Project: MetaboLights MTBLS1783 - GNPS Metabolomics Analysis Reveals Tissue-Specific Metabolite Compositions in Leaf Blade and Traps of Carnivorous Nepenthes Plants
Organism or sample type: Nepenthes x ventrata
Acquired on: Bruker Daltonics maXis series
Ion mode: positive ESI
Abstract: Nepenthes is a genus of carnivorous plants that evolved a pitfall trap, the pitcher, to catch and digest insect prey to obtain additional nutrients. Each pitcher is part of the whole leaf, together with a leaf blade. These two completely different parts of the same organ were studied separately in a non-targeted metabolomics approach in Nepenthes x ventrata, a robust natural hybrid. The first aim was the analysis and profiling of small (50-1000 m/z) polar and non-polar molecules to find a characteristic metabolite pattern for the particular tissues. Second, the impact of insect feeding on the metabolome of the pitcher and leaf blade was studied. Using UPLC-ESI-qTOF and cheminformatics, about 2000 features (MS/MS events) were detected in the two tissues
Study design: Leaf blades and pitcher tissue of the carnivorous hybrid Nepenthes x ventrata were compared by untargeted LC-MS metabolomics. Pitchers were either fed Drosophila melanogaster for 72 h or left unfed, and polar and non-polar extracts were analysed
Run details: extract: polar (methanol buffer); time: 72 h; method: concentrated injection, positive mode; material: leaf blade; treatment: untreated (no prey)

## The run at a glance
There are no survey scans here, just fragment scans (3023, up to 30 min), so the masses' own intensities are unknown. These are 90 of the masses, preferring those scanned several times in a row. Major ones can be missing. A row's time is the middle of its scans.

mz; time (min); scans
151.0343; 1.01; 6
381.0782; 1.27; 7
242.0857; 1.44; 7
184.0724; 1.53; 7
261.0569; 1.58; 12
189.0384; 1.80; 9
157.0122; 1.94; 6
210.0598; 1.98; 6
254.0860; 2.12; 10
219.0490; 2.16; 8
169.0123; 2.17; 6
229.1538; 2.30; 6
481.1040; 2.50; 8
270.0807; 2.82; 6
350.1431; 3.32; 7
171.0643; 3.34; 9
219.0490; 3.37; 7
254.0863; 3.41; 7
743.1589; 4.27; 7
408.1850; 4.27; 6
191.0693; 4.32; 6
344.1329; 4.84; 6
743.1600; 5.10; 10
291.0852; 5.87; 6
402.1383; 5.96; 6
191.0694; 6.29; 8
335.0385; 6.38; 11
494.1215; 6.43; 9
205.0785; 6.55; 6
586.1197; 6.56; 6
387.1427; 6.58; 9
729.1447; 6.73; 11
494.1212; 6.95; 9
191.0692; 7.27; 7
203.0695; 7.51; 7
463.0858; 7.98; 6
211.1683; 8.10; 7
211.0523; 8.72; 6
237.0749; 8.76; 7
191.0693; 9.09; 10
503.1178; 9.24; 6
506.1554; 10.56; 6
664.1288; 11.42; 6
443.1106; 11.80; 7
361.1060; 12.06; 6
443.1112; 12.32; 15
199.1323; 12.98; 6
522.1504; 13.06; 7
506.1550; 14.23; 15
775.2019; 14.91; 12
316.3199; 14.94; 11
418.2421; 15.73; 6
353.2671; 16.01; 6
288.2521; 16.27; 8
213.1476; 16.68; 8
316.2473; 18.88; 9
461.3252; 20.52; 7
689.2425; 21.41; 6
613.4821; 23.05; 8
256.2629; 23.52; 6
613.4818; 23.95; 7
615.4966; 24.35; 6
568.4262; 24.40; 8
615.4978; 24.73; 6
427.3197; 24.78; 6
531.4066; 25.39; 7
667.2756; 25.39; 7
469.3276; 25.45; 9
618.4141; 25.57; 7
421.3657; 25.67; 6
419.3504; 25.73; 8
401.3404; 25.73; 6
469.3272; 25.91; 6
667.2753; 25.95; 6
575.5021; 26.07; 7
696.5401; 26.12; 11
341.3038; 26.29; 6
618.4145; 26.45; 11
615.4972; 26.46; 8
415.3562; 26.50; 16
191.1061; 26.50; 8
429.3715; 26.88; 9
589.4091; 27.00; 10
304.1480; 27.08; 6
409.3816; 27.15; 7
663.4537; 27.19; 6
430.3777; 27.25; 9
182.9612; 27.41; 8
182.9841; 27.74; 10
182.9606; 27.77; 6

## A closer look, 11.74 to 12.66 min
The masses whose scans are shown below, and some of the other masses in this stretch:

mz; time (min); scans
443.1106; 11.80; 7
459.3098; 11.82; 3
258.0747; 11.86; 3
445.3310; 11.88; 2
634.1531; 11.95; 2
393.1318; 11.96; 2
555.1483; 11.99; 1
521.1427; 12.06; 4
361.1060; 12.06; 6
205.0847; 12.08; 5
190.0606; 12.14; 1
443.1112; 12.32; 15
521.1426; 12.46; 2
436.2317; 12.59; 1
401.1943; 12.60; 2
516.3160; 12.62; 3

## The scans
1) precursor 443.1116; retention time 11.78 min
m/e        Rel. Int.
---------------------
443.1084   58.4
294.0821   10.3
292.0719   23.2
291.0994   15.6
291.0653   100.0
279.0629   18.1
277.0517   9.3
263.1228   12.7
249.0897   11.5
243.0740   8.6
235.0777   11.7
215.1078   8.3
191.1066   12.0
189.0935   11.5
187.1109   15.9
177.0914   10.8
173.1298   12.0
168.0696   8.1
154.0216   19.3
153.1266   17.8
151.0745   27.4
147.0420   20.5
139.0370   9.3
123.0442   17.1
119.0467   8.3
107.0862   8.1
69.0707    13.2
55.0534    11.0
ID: Small ions: 123.0442 C7H7O2+, 55.0534 C4H7+. Formula: undetermined. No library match.

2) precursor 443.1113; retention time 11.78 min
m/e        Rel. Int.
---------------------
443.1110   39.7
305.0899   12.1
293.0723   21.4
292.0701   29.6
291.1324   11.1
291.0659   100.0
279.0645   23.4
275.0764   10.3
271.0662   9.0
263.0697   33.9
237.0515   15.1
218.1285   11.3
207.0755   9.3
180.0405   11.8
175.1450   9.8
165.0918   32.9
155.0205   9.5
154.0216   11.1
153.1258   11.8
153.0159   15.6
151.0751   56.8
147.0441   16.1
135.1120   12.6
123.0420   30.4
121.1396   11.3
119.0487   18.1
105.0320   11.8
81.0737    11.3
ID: Small ions: 135.1120 C5H15N2O2+. Formula candidates: C19H19N6O5S+, score 0.14. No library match.

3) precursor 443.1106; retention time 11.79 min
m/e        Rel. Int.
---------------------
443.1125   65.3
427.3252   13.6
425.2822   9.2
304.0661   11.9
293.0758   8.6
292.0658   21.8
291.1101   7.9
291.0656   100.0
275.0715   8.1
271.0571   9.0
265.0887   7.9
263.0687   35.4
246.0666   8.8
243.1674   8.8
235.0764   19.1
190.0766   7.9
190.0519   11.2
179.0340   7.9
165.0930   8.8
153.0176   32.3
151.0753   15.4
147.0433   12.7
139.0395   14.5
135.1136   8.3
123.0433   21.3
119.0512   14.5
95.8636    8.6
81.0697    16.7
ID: Best ion formula, uncertain: C26H19O7+.
Chance of each structure for C26H18O7 [M+H]+:
  0.15 COc1cc(C2CC(=O)Oc3ccc4c(=O)c(-c5ccccc5)coc4c32)cc2c1OCO2
  0.85 not listed
Peak formulas, by exact mass:
  81.0697 C6H9+
  123.0433 C7H7O2+
  139.0395 C7H7O3+
  147.0433 C9H7O2+
  153.0176 C7H5O4+
  179.0340 C9H7O4+
  263.0687 C17H11O3+
  291.0656 C18H11O4+
  443.1125 C26H19O7+ precursor

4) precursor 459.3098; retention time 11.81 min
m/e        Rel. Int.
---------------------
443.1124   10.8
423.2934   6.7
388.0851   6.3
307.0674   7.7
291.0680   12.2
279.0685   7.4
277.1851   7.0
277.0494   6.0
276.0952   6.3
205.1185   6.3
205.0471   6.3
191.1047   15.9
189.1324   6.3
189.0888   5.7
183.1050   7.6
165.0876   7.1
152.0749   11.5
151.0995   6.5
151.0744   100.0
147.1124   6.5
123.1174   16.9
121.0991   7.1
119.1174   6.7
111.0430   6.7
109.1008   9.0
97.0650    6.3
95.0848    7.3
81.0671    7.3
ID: Best ion formula, uncertain: C28H43O5+.
Peak formulas, by exact mass:
  95.0848 C7H11+
  97.0650 C6H9O+
  109.1008 C8H13+
  111.0430 C6H7O2+
  123.1174 C9H15+
  151.0744 C9H11O2+

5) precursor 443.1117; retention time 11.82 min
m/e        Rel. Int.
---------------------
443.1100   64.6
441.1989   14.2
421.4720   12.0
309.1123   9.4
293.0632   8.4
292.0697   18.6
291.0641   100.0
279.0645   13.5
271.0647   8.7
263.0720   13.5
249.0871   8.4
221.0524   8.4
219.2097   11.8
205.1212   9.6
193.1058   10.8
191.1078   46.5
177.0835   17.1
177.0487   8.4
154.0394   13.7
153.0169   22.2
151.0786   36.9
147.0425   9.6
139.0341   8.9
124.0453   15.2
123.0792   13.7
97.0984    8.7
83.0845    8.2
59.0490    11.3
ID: Small ions: 83.0845 C6H11+, 59.0490 C3H7O+. Formula: undetermined. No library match.

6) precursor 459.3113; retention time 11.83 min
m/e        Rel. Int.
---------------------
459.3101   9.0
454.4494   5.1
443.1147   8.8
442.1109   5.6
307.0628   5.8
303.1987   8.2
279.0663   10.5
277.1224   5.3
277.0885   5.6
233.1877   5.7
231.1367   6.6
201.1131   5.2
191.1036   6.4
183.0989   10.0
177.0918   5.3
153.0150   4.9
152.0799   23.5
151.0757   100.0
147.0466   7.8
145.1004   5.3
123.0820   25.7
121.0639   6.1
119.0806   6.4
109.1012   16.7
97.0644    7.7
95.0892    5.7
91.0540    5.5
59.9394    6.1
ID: The ion is C28H43O5+. This scan alone may not settle the call.
Peak formulas, by exact mass:
  91.0540 C7H7+
  97.0644 C6H9O+
  109.1012 C8H13+
  121.0639 C8H9O+
  145.1004 C11H13+
  151.0757 C9H11O2+
  231.1367 C15H19O2+
  459.3101 C28H43O5+ precursor

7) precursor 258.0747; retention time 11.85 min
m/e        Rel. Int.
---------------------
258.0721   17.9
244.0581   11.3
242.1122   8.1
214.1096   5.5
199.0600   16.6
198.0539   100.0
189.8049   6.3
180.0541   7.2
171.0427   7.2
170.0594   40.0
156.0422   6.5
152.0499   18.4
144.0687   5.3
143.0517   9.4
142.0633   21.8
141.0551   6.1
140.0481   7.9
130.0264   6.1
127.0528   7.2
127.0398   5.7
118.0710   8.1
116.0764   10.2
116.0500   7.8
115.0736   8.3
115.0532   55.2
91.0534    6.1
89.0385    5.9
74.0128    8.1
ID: C14H12NO4+; most likely C14H11NO4 as [M+H]+. No structure assigned. This scan alone may not settle the call.
Peak formulas, by exact mass:
  89.0385 C7H5+
  91.0534 C7H7+
  115.0532 C9H7+
  116.0500 C8H6N+
  152.0499 C11H6N+
  170.0594 C11H8NO+
  171.0427 C11H7O2+
  198.0539 C12H8NO2+

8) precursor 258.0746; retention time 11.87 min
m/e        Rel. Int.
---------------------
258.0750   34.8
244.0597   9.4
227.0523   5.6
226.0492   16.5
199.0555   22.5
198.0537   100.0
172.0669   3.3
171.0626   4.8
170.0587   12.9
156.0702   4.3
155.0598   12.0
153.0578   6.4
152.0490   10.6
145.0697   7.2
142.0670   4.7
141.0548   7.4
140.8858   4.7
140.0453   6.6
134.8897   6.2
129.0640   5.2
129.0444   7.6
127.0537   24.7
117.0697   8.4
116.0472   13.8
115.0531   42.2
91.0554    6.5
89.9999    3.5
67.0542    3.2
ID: C14H12NO4+; most likely C14H11NO4 as [M+H]+. No structure assigned.
Peak formulas, by exact mass:
  115.0531 C9H7+
  117.0697 C9H9+
  127.0537 C10H7+
  152.0490 C11H6N+
  170.0587 C11H8NO+
  198.0537 C12H8NO2+
  226.0492 C13H8NO3+
  244.0597 C13H10NO4+
  258.0750 C14H12NO4+ precursor

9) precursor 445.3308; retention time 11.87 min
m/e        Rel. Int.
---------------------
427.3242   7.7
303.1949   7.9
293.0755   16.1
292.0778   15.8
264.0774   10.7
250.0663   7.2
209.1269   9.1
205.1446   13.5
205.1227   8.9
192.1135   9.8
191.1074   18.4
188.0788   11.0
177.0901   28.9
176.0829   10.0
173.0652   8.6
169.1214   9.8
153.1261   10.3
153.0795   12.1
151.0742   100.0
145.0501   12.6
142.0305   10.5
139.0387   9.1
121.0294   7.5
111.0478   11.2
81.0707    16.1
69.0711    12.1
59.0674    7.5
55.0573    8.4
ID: Best ion formula, uncertain: C28H45O4+.
Peak formulas, by exact mass:
  81.0707 C6H9+
  139.0387 C7H7O3+
  145.0501 C6H9O4+
  151.0742 C9H11O2+
  153.1261 C10H17O+
  169.1214 C10H17O2+
  176.0829 C11H12O2+•
  177.0901 C11H13O2+
  205.1227 C13H17O2+
  303.1949 C19H27O3+

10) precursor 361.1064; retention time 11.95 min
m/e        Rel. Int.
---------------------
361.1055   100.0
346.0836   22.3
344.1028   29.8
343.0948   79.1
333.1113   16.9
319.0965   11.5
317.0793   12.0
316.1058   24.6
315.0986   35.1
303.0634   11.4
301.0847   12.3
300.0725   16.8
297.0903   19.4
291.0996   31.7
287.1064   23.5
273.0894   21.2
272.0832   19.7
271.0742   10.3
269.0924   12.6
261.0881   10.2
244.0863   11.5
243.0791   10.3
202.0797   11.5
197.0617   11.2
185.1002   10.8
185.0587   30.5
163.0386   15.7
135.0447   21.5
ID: The ion is C22H17O5+.
Peak formulas, by exact mass:
  135.0447 C8H7O2+
  163.0386 C9H7O3+
  185.0587 C12H9O2+
  243.0791 C18H11O+
  271.0742 C19H11O2+
  272.0832 C19H12O2+•
  273.0894 C19H13O2+
  287.1064 C20H15O2+
  291.0996 C19H15O3+
  297.0903 C21H13O2+
  301.0847 C20H13O3+
  303.0634 C19H11O4+
  317.0793 C20H13O4+
  319.0965 C20H15O4+
  333.1113 C21H17O4+
  343.0948 C22H15O4+
  344.1028 C22H16O4+•
  346.0836 C21H14O5+•
  361.1055 C22H17O5+ precursor

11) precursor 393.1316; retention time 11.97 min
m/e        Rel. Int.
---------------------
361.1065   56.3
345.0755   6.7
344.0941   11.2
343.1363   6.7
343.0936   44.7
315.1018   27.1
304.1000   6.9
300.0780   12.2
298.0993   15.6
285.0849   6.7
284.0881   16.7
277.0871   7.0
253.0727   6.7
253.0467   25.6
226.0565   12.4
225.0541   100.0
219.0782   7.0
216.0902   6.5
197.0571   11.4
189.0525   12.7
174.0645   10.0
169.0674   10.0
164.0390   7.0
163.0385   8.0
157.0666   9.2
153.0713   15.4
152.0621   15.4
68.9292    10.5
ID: The ion is C23H21O6+.
Peak formulas, by exact mass:
  152.0621 C12H8+•
  163.0385 C9H7O3+
  225.0541 C14H9O3+
  298.0993 C21H14O2+•
  300.0780 C20H12O3+•
  315.1018 C21H15O3+
  345.0755 C21H13O5+
  361.1065 C22H17O5+

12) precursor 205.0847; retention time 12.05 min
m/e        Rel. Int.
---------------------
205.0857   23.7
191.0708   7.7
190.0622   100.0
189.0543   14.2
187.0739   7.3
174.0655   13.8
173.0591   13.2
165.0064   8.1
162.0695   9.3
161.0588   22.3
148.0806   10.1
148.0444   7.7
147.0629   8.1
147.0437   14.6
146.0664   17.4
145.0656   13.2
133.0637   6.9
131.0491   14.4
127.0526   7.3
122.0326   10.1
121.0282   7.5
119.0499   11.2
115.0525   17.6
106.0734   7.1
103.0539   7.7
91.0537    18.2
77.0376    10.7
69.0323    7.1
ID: C12H13O3+; most likely C12H12O3 as [M+H]+. No structure assigned.
Chance of each structure for C12H12O3 [M+H]+:
  0.19 6,8-dimethoxynaphthalen-1-ol, COc1cc(OC)c2c(O)cccc2c1
  0.81 not listed
Peak formulas, by exact mass:
  77.0376 C6H5+
  91.0537 C7H7+
  103.0539 C8H7+
  121.0282 C7H5O2+
  131.0491 C9H7O+
  133.0637 C9H9O+
  147.0437 C9H7O2+
  161.0588 C10H9O2+
  173.0591 C11H9O2+
  189.0543 C11H9O3+
  190.0622 C11H10O3+•
  191.0708 C11H11O3+
  205.0857 C12H13O3+ precursor

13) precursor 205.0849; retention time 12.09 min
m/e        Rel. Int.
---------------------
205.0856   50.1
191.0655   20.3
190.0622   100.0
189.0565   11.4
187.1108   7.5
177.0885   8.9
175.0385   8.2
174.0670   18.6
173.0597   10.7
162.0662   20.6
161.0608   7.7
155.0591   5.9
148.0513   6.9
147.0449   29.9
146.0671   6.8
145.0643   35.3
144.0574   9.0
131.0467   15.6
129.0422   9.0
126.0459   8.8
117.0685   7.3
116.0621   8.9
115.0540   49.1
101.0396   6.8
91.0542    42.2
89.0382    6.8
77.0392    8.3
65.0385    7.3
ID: C12H13O3+; most likely C12H12O3 as [M+H]+. No structure assigned.
Chance of each structure for C12H12O3 [M+H]+:
  0.19 6,8-dimethoxynaphthalen-1-ol, COc1cc(OC)c2c(O)cccc2c1
  0.81 not listed
Peak formulas, by exact mass:
  65.0385 C5H5+
  77.0392 C6H5+
  89.0382 C7H5+
  91.0542 C7H7+
  115.0540 C9H7+
  145.0643 C10H9O+
  162.0662 C10H10O2+•
  173.0597 C11H9O2+
  174.0670 C11H10O2+•
  175.0385 C10H7O3+
  190.0622 C11H10O3+•
  205.0856 C12H13O3+ precursor

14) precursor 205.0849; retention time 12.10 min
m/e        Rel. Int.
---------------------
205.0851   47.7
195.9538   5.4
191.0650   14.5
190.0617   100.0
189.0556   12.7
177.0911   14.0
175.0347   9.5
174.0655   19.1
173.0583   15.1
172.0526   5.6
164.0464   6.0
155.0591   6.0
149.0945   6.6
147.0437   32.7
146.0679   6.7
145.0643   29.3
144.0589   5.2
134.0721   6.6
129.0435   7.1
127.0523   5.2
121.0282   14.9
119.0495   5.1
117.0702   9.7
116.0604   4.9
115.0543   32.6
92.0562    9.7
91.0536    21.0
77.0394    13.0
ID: C12H13O3+; most likely C12H12O3 as [M+H]+. No structure assigned.
Chance of each structure for C12H12O3 [M+H]+:
  0.19 6,8-dimethoxynaphthalen-1-ol, COc1cc(OC)c2c(O)cccc2c1
  0.81 not listed
Peak formulas, by exact mass:
  91.0536 C7H7+
  115.0543 C9H7+
  117.0702 C9H9+
  119.0495 C8H7O+
  121.0282 C7H5O2+
  145.0643 C10H9O+
  147.0437 C9H7O2+
  177.0911 C11H13O2+
  190.0617 C11H10O3+•
  205.0851 C12H13O3+ precursor

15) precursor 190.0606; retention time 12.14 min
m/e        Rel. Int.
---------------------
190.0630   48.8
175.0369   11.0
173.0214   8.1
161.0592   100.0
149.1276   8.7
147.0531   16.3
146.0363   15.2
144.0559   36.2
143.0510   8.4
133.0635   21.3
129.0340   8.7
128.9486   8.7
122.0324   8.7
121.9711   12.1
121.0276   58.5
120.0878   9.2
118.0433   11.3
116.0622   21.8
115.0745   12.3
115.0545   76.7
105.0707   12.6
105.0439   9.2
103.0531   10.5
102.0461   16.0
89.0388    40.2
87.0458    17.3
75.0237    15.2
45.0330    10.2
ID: Losses from the precursor: CH2O2 to 144.0559. Small ions: 105.0439 C6H5N2+, 89.0388 C7H5+, 45.0330 C2H5O+. Formula: undetermined. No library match.

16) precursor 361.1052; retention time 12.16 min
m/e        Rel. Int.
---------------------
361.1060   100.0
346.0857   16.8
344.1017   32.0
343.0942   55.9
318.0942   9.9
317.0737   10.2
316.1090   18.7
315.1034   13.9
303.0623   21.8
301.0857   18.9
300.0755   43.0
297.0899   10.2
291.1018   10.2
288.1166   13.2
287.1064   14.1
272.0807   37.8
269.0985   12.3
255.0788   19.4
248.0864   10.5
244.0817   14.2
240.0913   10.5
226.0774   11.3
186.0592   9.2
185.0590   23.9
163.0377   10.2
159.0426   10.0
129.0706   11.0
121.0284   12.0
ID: Best ion formula, uncertain: C22H17O5+.

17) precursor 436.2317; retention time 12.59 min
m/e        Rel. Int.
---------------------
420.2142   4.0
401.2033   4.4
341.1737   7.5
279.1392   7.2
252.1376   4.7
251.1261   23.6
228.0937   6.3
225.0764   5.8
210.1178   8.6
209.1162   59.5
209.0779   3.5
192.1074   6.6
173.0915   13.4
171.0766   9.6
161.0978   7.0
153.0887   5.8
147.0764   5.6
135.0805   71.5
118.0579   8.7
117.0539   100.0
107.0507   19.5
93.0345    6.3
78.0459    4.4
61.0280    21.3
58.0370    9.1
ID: C23H34NO7+; most likely C23H30O7 as [M+NH4]+. No structure assigned. Class: Benzene and substituted derivatives.
Chance of each structure for C23H30O7 [M+NH4]+:
  0.20 CC(=O)OCC(O)COc1ccc(C(C)(C)c2ccc(OCC(O)CO)cc2)cc1 (in silico)
  0.04 CC(=O)OC(CO)COc1ccc(C(C)(C)c2ccc(OCC(O)CO)cc2)cc1 (in silico)
  0.76 not listed
Peak formulas, by exact mass:
  61.0280 C2H5O2+
  117.0539 C5H9O3+
  135.0805 C9H11O+
  209.1162 C12H17O3+
  225.0764 C11H13O5+
  251.1261 C14H19O4+
  341.1737 C21H25O4+

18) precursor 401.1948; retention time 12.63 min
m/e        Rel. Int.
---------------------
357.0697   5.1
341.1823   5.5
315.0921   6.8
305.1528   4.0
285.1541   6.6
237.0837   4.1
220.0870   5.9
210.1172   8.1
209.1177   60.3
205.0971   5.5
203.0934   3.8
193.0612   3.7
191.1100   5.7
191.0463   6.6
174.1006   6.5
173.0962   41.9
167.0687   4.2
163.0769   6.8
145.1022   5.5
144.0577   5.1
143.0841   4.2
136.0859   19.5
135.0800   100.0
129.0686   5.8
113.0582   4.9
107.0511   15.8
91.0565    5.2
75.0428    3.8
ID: Elutes with scan 17, and together they fit one molecule, C23H30O7, as [M+NH4]+ there and [M+H-H2O]+ here. That would make the ion C23H29O6+.
Peak formulas, by exact mass:
  135.0800 C9H11O+
  173.0962 C12H13O+
  209.1177 C12H17O3+

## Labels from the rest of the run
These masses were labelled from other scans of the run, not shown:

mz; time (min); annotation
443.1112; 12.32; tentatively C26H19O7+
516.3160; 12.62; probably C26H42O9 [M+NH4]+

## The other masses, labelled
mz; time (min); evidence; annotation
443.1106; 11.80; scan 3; tentatively C26H19O7+
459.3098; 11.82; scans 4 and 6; tentatively C28H43O5+
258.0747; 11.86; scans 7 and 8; probably C14H11NO4 [M+H]+
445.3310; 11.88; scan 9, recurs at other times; tentatively C28H45O4+ (perhaps background, or a peak's tail)
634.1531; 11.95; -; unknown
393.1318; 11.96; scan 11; C23H21O6+
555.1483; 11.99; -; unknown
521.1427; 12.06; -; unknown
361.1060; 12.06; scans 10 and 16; C22H17O5+
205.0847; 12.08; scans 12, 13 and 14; probably C12H12O3 [M+H]+
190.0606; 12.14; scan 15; unknown
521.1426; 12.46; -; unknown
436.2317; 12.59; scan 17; probably C23H30O7 [M+NH4]+
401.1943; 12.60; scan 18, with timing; probably [M+H-H2O]+ of the molecule that gives 436.2317 (C23H30O7)

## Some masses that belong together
- At 12.59 min, 2 masses probably come from one molecule, C23H30O7: 436.2317 [M+NH4]+ and 401.1943 [M+H-H2O]+.